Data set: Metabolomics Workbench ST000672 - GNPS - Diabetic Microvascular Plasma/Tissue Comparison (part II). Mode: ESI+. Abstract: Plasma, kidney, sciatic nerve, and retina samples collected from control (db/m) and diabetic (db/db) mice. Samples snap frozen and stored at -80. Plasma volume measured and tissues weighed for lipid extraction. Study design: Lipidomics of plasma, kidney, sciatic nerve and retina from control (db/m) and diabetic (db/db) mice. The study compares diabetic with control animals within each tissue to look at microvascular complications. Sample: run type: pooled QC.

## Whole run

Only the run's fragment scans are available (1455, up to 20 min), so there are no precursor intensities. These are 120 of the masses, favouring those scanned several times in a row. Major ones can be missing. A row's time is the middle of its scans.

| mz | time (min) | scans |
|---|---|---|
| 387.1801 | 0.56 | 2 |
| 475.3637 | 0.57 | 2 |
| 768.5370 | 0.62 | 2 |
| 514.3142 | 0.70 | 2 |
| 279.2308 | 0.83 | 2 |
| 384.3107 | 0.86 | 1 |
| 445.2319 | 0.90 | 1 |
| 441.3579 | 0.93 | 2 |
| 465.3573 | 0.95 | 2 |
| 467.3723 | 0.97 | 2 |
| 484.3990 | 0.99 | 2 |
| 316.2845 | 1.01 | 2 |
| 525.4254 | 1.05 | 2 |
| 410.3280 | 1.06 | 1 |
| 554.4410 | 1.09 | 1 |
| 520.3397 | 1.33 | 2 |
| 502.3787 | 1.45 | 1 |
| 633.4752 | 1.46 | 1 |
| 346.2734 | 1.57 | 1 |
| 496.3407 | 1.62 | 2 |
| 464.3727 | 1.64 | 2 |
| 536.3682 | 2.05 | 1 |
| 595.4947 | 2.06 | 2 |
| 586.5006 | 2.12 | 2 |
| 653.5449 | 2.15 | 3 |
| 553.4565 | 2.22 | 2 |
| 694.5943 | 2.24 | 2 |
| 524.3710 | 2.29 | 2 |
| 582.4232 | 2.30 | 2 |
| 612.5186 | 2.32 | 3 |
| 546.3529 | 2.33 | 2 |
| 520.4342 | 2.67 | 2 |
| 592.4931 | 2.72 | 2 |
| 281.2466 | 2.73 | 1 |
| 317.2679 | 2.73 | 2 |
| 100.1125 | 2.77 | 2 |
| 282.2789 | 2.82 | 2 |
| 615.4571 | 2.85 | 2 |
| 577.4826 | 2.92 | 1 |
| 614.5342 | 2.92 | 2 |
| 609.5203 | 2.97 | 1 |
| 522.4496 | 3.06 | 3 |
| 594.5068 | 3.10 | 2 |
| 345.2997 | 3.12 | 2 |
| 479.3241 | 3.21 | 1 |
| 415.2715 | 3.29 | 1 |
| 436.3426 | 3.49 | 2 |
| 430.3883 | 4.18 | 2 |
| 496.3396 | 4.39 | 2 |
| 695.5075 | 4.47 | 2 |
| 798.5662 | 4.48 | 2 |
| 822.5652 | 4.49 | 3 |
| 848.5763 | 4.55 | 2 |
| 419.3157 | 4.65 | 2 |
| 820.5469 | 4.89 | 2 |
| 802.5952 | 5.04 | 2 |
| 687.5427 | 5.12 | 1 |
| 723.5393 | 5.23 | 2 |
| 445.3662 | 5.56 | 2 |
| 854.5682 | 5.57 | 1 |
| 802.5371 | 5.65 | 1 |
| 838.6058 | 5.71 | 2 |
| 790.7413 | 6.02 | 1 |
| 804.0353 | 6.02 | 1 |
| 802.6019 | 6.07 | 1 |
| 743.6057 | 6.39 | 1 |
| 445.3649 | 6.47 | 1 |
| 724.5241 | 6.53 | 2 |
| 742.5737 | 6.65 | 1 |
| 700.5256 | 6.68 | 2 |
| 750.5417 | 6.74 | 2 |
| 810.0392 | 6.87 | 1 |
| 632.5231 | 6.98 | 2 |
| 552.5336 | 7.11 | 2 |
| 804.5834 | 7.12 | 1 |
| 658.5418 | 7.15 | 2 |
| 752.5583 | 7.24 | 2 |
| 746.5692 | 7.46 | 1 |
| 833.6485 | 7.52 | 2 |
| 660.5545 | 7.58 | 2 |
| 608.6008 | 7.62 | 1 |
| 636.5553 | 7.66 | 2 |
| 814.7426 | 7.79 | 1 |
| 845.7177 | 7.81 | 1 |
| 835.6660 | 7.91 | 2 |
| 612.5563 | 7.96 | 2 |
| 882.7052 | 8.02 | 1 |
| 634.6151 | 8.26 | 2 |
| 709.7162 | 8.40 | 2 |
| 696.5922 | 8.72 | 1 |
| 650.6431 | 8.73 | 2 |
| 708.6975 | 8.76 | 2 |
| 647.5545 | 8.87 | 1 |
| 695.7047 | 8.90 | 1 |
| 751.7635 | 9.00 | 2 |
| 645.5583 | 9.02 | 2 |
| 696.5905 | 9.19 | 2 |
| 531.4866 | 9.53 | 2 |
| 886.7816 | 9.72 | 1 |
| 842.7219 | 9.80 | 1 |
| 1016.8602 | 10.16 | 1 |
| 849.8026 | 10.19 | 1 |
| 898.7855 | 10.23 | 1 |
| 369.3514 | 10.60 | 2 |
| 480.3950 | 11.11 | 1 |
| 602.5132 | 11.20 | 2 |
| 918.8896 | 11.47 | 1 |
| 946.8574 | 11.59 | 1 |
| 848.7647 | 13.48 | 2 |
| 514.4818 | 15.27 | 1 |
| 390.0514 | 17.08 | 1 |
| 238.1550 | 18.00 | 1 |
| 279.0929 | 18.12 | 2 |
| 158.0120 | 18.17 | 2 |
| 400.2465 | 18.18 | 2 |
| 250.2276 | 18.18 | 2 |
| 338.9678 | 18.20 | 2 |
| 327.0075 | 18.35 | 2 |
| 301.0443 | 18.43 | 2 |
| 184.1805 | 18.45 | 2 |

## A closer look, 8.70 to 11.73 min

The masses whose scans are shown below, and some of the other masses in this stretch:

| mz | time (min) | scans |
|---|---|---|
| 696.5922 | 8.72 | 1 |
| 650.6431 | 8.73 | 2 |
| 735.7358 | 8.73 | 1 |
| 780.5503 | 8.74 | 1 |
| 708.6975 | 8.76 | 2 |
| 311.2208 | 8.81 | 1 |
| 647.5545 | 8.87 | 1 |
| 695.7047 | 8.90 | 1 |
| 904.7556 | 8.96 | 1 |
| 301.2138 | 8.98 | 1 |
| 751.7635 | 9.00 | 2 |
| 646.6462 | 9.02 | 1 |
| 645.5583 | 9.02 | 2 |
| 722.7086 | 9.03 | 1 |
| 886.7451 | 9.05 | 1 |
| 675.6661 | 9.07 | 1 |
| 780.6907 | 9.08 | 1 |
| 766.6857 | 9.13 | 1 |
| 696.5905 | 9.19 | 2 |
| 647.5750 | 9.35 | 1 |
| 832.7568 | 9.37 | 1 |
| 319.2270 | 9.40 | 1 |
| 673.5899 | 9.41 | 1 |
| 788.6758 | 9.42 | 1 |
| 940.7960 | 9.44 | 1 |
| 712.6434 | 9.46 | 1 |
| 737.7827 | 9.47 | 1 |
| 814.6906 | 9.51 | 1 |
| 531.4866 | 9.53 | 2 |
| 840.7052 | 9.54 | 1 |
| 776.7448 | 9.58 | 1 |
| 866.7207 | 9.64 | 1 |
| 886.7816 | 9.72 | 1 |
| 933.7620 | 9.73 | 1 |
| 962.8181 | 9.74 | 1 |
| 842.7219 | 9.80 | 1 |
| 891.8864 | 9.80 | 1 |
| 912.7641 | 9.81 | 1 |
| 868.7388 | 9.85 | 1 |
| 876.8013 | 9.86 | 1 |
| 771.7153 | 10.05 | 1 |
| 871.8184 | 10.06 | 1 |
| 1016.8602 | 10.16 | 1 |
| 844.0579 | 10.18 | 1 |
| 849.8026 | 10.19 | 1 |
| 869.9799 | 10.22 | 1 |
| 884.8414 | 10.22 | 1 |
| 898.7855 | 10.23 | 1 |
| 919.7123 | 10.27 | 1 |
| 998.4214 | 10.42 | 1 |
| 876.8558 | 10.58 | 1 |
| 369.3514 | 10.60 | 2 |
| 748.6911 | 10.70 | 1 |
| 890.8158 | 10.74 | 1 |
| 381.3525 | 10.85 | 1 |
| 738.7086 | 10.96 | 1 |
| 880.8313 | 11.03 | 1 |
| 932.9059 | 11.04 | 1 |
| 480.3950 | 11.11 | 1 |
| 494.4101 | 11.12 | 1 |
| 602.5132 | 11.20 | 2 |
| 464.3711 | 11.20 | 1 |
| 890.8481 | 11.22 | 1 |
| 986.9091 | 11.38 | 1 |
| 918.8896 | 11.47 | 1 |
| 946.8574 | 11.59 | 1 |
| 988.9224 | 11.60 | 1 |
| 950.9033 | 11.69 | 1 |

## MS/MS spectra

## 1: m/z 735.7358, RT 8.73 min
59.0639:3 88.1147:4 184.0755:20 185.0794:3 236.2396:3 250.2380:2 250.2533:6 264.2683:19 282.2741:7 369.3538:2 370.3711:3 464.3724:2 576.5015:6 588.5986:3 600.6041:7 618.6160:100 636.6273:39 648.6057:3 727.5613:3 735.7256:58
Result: A weak lead: Cer 47:2;O2, C47H91NO3, [M+NH4]+. Estimated probability 0.67.
Fragment ions: 250.2533 C17H32N+; 264.2683 C18H34N+; 618.6160 C41H80NO2+; 636.6273 C41H82NO3+ loss of C6H13N

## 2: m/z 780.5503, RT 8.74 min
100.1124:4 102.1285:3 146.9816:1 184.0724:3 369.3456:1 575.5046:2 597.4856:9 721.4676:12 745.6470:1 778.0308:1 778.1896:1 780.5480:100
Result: Low-mass fragments fit 102.1285 C6H16N+, 100.1124 C6H14N+.

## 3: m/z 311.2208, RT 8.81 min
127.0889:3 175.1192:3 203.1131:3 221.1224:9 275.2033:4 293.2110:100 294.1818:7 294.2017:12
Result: A weak lead: FA 18:3;O2, C18H30O4, [M+H]+. Estimated probability 0.60.
Fragment ions: 293.2110 C18H29O3+ loss of H2O

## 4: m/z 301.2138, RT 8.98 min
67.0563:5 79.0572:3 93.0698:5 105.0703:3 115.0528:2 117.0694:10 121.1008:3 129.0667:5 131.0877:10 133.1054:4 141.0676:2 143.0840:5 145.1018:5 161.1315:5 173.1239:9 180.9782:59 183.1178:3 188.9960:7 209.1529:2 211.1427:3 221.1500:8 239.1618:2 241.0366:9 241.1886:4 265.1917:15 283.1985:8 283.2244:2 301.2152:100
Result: Low-mass fragments fit 121.1008 C9H13+, 117.0694 C9H9+, 105.0703 C8H9+, 93.0698 C7H9+.

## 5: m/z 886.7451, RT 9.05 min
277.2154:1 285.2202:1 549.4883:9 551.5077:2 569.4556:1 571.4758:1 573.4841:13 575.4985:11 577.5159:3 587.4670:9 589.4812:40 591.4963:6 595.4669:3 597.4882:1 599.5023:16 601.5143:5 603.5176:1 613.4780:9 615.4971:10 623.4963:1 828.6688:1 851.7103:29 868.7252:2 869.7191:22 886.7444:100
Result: Best ion formula, uncertain: C55H100NO7+.
Fragment ions: 549.4883 C35H65O4+; 587.4670 C37H63O5+; 589.4812 C37H65O5+; 591.4963 C37H67O5+; 599.5023 C39H67O4+; 615.4971 C39H67O5+; 851.7103 C55H95O6+ loss of H2O + NH3; 869.7191 C55H97O7+ loss of NH3; 886.7444 C55H100NO7+ precursor

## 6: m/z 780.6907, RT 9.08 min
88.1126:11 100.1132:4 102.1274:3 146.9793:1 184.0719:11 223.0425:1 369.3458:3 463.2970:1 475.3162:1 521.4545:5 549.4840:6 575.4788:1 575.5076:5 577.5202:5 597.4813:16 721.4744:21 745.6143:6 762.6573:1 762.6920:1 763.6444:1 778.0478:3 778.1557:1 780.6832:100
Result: Low-mass fragments fit 102.1274 C6H16N+, 100.1132 C6H14N+, 88.1126 C5H14N+.

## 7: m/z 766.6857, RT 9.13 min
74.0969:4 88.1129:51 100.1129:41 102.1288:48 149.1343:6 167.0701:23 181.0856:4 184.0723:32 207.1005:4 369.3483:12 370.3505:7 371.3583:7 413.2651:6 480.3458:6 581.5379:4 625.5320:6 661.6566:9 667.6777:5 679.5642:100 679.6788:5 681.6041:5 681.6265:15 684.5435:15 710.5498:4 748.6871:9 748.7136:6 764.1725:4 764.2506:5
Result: Low-mass fragments fit 102.1288 C6H16N+, 100.1129 C6H14N+, 88.1129 C5H14N+.

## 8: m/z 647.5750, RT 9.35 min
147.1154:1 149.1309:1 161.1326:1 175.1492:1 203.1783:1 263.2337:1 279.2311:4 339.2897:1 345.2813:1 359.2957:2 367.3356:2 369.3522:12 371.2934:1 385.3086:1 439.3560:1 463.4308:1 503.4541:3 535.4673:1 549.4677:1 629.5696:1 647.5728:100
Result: A weak lead: CE 18:3, C45H74O2, [M+H]+. Estimated probability 0.51.
Fragment ions: 161.1326 C12H17+; 175.1492 C13H19+; 279.2311 C18H31O2+; 345.2813 C23H37O2+; 359.2957 C24H39O2+; 367.3356 C27H43+; 369.3522 C27H45+; 371.2934 C25H39O2+; 385.3086 C26H41O2+; 439.3560 C30H47O2+; 463.4308 C34H55+; 549.4677 C38H61O2+ loss of C7H14; 629.5696 C45H73O+ loss of H2O; 647.5728 C45H75O2+ precursor

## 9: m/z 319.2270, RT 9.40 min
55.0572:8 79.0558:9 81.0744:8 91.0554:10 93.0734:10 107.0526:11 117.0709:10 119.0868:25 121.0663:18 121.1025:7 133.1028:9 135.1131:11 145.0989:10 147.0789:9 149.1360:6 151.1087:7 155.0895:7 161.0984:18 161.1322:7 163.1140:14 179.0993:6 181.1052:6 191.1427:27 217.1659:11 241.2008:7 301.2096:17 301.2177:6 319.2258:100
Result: Neutral losses: H2O to 301.2177. Low-mass fragments fit 161.1322 C12H17+, 117.0709 C9H9+.

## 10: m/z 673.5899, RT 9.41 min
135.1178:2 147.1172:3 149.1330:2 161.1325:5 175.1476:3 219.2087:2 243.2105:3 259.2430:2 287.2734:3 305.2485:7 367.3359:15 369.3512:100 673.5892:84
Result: Ranked ion formulas (unconfirmed): C47H77O2+, score 0.76. If right, neutral C47H76O2, [M+H]+. Assuming C47H77O2+: assigned product ions: 369.3512 C27H45+, 367.3359 C27H43+, 305.2485 C20H33O2+, 161.1325 C12H17+.

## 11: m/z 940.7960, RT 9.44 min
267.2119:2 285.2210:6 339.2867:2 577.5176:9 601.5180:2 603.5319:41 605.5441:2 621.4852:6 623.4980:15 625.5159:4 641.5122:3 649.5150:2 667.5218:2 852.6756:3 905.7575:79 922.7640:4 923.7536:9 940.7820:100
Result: Best ion formula, uncertain: C59H106NO7+.
Fragment ions: 285.2210 C20H29O+; 577.5176 C37H69O4+; 603.5319 C39H71O4+; 625.5159 C41H69O4+; 905.7575 C59H101O6+ loss of H2O + NH3

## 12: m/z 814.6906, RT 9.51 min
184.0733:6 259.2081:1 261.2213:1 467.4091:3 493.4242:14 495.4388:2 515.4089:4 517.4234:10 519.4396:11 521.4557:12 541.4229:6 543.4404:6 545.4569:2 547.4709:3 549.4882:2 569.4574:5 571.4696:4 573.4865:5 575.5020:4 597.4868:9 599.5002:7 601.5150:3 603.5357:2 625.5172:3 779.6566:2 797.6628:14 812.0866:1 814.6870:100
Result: Level 3: TG 48:5 | C51H88O6 | [M+NH4]+.
Fragment ions: 261.2213 C18H29O+; 467.4091 C29H55O4+; 493.4242 C31H57O4+; 495.4388 C31H59O4+; 515.4089 C33H55O4+; 517.4234 C33H57O4+; 519.4396 C33H59O4+; 521.4557 C33H61O4+; 541.4229 C35H57O4+; 543.4404 C35H59O4+; 545.4569 C35H61O4+; 547.4709 C35H63O4+; 549.4882 C35H65O4+; 569.4574 C37H61O4+; 571.4696 C37H63O4+; 573.4865 C37H65O4+; 575.5020 C37H67O4+; 597.4868 C39H65O4+; 603.5357 C39H71O4+; 625.5172 C41H69O4+; 779.6566 C51H87O5+ loss of H2O + NH3; 797.6628 C51H89O6+ loss of NH3; 814.6870 C51H92NO6+ precursor

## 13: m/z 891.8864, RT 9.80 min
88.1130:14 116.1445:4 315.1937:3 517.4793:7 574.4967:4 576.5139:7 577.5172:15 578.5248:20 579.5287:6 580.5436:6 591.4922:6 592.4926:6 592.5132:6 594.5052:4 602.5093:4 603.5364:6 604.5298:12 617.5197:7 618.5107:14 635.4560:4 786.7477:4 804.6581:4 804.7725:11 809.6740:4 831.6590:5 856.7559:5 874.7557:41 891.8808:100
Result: Low-mass fragments fit 116.1445 C7H18N+, 88.1130 C5H14N+.

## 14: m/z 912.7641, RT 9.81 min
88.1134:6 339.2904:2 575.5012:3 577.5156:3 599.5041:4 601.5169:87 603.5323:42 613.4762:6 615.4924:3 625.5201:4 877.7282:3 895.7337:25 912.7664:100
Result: Best ion formula, uncertain: C57H102NO7+.
Fragment ions: 599.5041 C39H67O4+; 601.5169 C39H69O4+; 603.5323 C39H71O4+; 625.5201 C41H69O4+; 912.7664 C57H102NO7+ precursor

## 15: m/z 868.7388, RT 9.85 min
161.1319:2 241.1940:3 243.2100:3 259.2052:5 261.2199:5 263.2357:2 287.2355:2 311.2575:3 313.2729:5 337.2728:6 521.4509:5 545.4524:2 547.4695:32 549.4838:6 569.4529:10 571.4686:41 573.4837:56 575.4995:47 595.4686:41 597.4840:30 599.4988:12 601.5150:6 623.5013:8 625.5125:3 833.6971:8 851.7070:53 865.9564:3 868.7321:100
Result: Best ion formula, uncertain: C53H99NNaO6+. This ion alone may not settle the call. Estimated probability 0.67.
Fragment ions: 261.2199 C16H30NaO+; 313.2729 C19H37O3+; 549.4838 C33H66NaO4+; 569.4529 C35H62NaO4+; 571.4686 C35H64NaO4+; 573.4837 C35H66NaO4+; 575.4995 C35H68NaO4+; 595.4686 C37H64NaO4+; 597.4840 C37H66NaO4+; 599.4988 C37H68NaO4+; 601.5150 C37H70NaO4+; 623.5013 C39H68NaO4+; 851.7070 C53H96NaO6+ loss of NH3; 868.7321 C53H99NNaO6+ precursor

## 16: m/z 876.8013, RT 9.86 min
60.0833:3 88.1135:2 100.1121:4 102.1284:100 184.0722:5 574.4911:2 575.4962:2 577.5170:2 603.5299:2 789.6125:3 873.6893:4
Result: Best ion formula, uncertain: C55H106NO6+. Estimated probability 0.87. Class: Glycerolipids.

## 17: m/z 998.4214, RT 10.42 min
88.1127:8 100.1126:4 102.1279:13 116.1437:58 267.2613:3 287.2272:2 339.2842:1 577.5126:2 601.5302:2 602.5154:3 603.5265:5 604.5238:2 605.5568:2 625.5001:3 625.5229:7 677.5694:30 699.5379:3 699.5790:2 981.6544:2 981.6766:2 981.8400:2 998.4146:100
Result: Low-mass fragments fit 116.1437 C7H18N+, 102.1279 C6H16N+, 100.1126 C6H14N+, 88.1127 C5H14N+.

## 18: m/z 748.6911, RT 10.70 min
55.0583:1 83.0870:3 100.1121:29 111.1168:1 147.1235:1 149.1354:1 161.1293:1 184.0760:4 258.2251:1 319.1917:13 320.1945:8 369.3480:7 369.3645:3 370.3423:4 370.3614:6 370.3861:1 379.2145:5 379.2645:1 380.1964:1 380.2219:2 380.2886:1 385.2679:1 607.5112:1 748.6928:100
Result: Best ion formula, uncertain: C51H90NO2+. Estimated probability 0.43.
Fragment ions: 184.0760 C12H10NO+; 370.3614 C27H46+•; 379.2645 C26H35O2+; 748.6928 C51H90NO2+ precursor

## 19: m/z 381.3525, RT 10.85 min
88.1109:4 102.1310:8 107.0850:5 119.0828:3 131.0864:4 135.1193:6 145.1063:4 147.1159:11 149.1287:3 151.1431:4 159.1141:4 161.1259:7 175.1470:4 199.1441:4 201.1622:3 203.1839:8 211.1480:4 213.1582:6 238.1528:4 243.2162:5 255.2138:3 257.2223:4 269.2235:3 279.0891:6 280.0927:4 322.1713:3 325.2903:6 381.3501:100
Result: Neutral losses: C4H8 to 325.2903. Low-mass fragments fit 149.1287 C6H17N2O2+, 131.0864 C10H11+, 107.0850 C8H11+.

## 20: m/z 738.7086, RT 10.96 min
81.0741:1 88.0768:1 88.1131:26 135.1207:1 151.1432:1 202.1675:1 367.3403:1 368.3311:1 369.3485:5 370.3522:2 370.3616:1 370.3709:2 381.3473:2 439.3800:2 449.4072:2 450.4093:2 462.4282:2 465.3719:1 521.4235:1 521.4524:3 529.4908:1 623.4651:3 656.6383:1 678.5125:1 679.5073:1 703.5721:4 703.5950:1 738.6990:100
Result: Low-mass fragments fit 88.1131 C5H14N+, 88.0768 C4H10NO+. Ranked ion formulas (unconfirmed): C50H92NO2+, score 0.33.

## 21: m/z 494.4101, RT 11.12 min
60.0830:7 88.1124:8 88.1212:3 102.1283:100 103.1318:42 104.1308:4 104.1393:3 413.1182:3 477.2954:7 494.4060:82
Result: Low-mass fragments fit 102.1283 C6H16N+, 88.1124 C5H14N+.

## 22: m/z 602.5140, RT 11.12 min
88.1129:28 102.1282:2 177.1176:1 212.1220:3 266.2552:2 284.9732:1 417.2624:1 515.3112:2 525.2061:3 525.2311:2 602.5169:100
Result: Low-mass fragments fit 102.1282 C6H16N+, 88.1129 C5H14N+. Ranked ion formulas (unconfirmed): C38H68NO4+, score 0.28.

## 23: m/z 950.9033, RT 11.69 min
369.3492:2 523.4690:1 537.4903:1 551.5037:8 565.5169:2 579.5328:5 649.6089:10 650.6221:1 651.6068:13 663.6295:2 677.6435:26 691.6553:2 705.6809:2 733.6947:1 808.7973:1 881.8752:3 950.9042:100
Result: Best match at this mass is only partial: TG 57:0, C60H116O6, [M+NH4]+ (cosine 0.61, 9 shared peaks).

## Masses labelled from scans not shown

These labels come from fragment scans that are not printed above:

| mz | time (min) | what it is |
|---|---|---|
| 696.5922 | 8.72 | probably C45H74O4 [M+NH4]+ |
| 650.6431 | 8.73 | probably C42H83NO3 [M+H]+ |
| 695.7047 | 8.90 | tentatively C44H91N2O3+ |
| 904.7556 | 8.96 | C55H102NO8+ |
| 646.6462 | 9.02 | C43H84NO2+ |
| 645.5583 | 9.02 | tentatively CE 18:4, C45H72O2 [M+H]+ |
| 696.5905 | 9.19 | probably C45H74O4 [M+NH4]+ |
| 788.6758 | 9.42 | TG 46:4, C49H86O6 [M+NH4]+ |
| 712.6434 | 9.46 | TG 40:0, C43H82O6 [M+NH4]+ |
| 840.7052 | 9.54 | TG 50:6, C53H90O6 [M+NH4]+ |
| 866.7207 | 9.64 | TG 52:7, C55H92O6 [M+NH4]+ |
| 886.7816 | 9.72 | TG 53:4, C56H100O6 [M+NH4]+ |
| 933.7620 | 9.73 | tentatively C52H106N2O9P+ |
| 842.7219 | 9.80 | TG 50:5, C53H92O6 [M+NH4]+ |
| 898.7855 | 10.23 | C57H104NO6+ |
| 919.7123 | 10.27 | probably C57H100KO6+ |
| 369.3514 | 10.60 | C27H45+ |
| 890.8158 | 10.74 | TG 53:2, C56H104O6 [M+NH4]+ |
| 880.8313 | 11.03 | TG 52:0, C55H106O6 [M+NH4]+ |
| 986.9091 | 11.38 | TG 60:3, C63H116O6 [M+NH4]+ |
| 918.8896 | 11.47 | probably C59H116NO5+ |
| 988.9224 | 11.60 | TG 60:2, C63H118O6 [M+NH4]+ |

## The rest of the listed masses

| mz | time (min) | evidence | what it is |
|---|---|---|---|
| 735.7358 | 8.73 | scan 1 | tentatively Cer 47:2;O2, C47H91NO3 [M+NH4]+ |
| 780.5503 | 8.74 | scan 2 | unassigned |
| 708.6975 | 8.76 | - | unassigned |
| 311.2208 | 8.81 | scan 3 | tentatively FA 18:3;O2, C18H30O4 [M+H]+ |
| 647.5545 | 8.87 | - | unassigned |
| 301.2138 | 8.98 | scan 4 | unassigned |
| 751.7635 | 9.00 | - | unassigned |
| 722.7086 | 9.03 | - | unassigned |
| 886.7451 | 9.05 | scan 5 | tentatively C55H100NO7+ |
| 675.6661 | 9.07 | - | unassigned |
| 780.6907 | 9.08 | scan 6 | unassigned |
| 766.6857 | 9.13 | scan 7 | unassigned |
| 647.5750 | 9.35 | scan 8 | tentatively CE 18:3, C45H74O2 [M+H]+ |
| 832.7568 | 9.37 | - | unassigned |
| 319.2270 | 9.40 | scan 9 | unassigned |
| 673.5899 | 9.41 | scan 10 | unassigned |
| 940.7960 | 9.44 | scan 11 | tentatively C59H106NO7+ |
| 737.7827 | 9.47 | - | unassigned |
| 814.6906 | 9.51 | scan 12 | TG 48:5, C51H88O6 [M+NH4]+ |
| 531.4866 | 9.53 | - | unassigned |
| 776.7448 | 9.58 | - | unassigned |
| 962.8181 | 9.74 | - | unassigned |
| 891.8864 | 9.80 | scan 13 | unassigned |
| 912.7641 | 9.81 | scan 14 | tentatively C57H102NO7+ |
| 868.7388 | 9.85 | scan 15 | tentatively C53H99NNaO6+ |
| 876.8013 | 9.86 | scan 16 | tentatively C55H106NO6+ |
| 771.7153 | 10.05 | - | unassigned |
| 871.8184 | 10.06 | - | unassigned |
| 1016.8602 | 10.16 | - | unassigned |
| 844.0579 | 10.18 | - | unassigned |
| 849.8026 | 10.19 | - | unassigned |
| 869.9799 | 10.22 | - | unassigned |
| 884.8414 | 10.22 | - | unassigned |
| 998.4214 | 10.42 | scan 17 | unassigned |
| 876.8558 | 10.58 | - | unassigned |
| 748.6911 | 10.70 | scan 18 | tentatively C51H90NO2+ |
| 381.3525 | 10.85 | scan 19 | unassigned |
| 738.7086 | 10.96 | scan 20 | unassigned |
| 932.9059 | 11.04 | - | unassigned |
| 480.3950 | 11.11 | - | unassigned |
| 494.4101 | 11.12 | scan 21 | unassigned |
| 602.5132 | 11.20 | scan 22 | unassigned |
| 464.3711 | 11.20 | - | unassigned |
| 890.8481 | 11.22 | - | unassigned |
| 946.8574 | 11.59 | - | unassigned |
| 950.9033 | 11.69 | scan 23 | unassigned |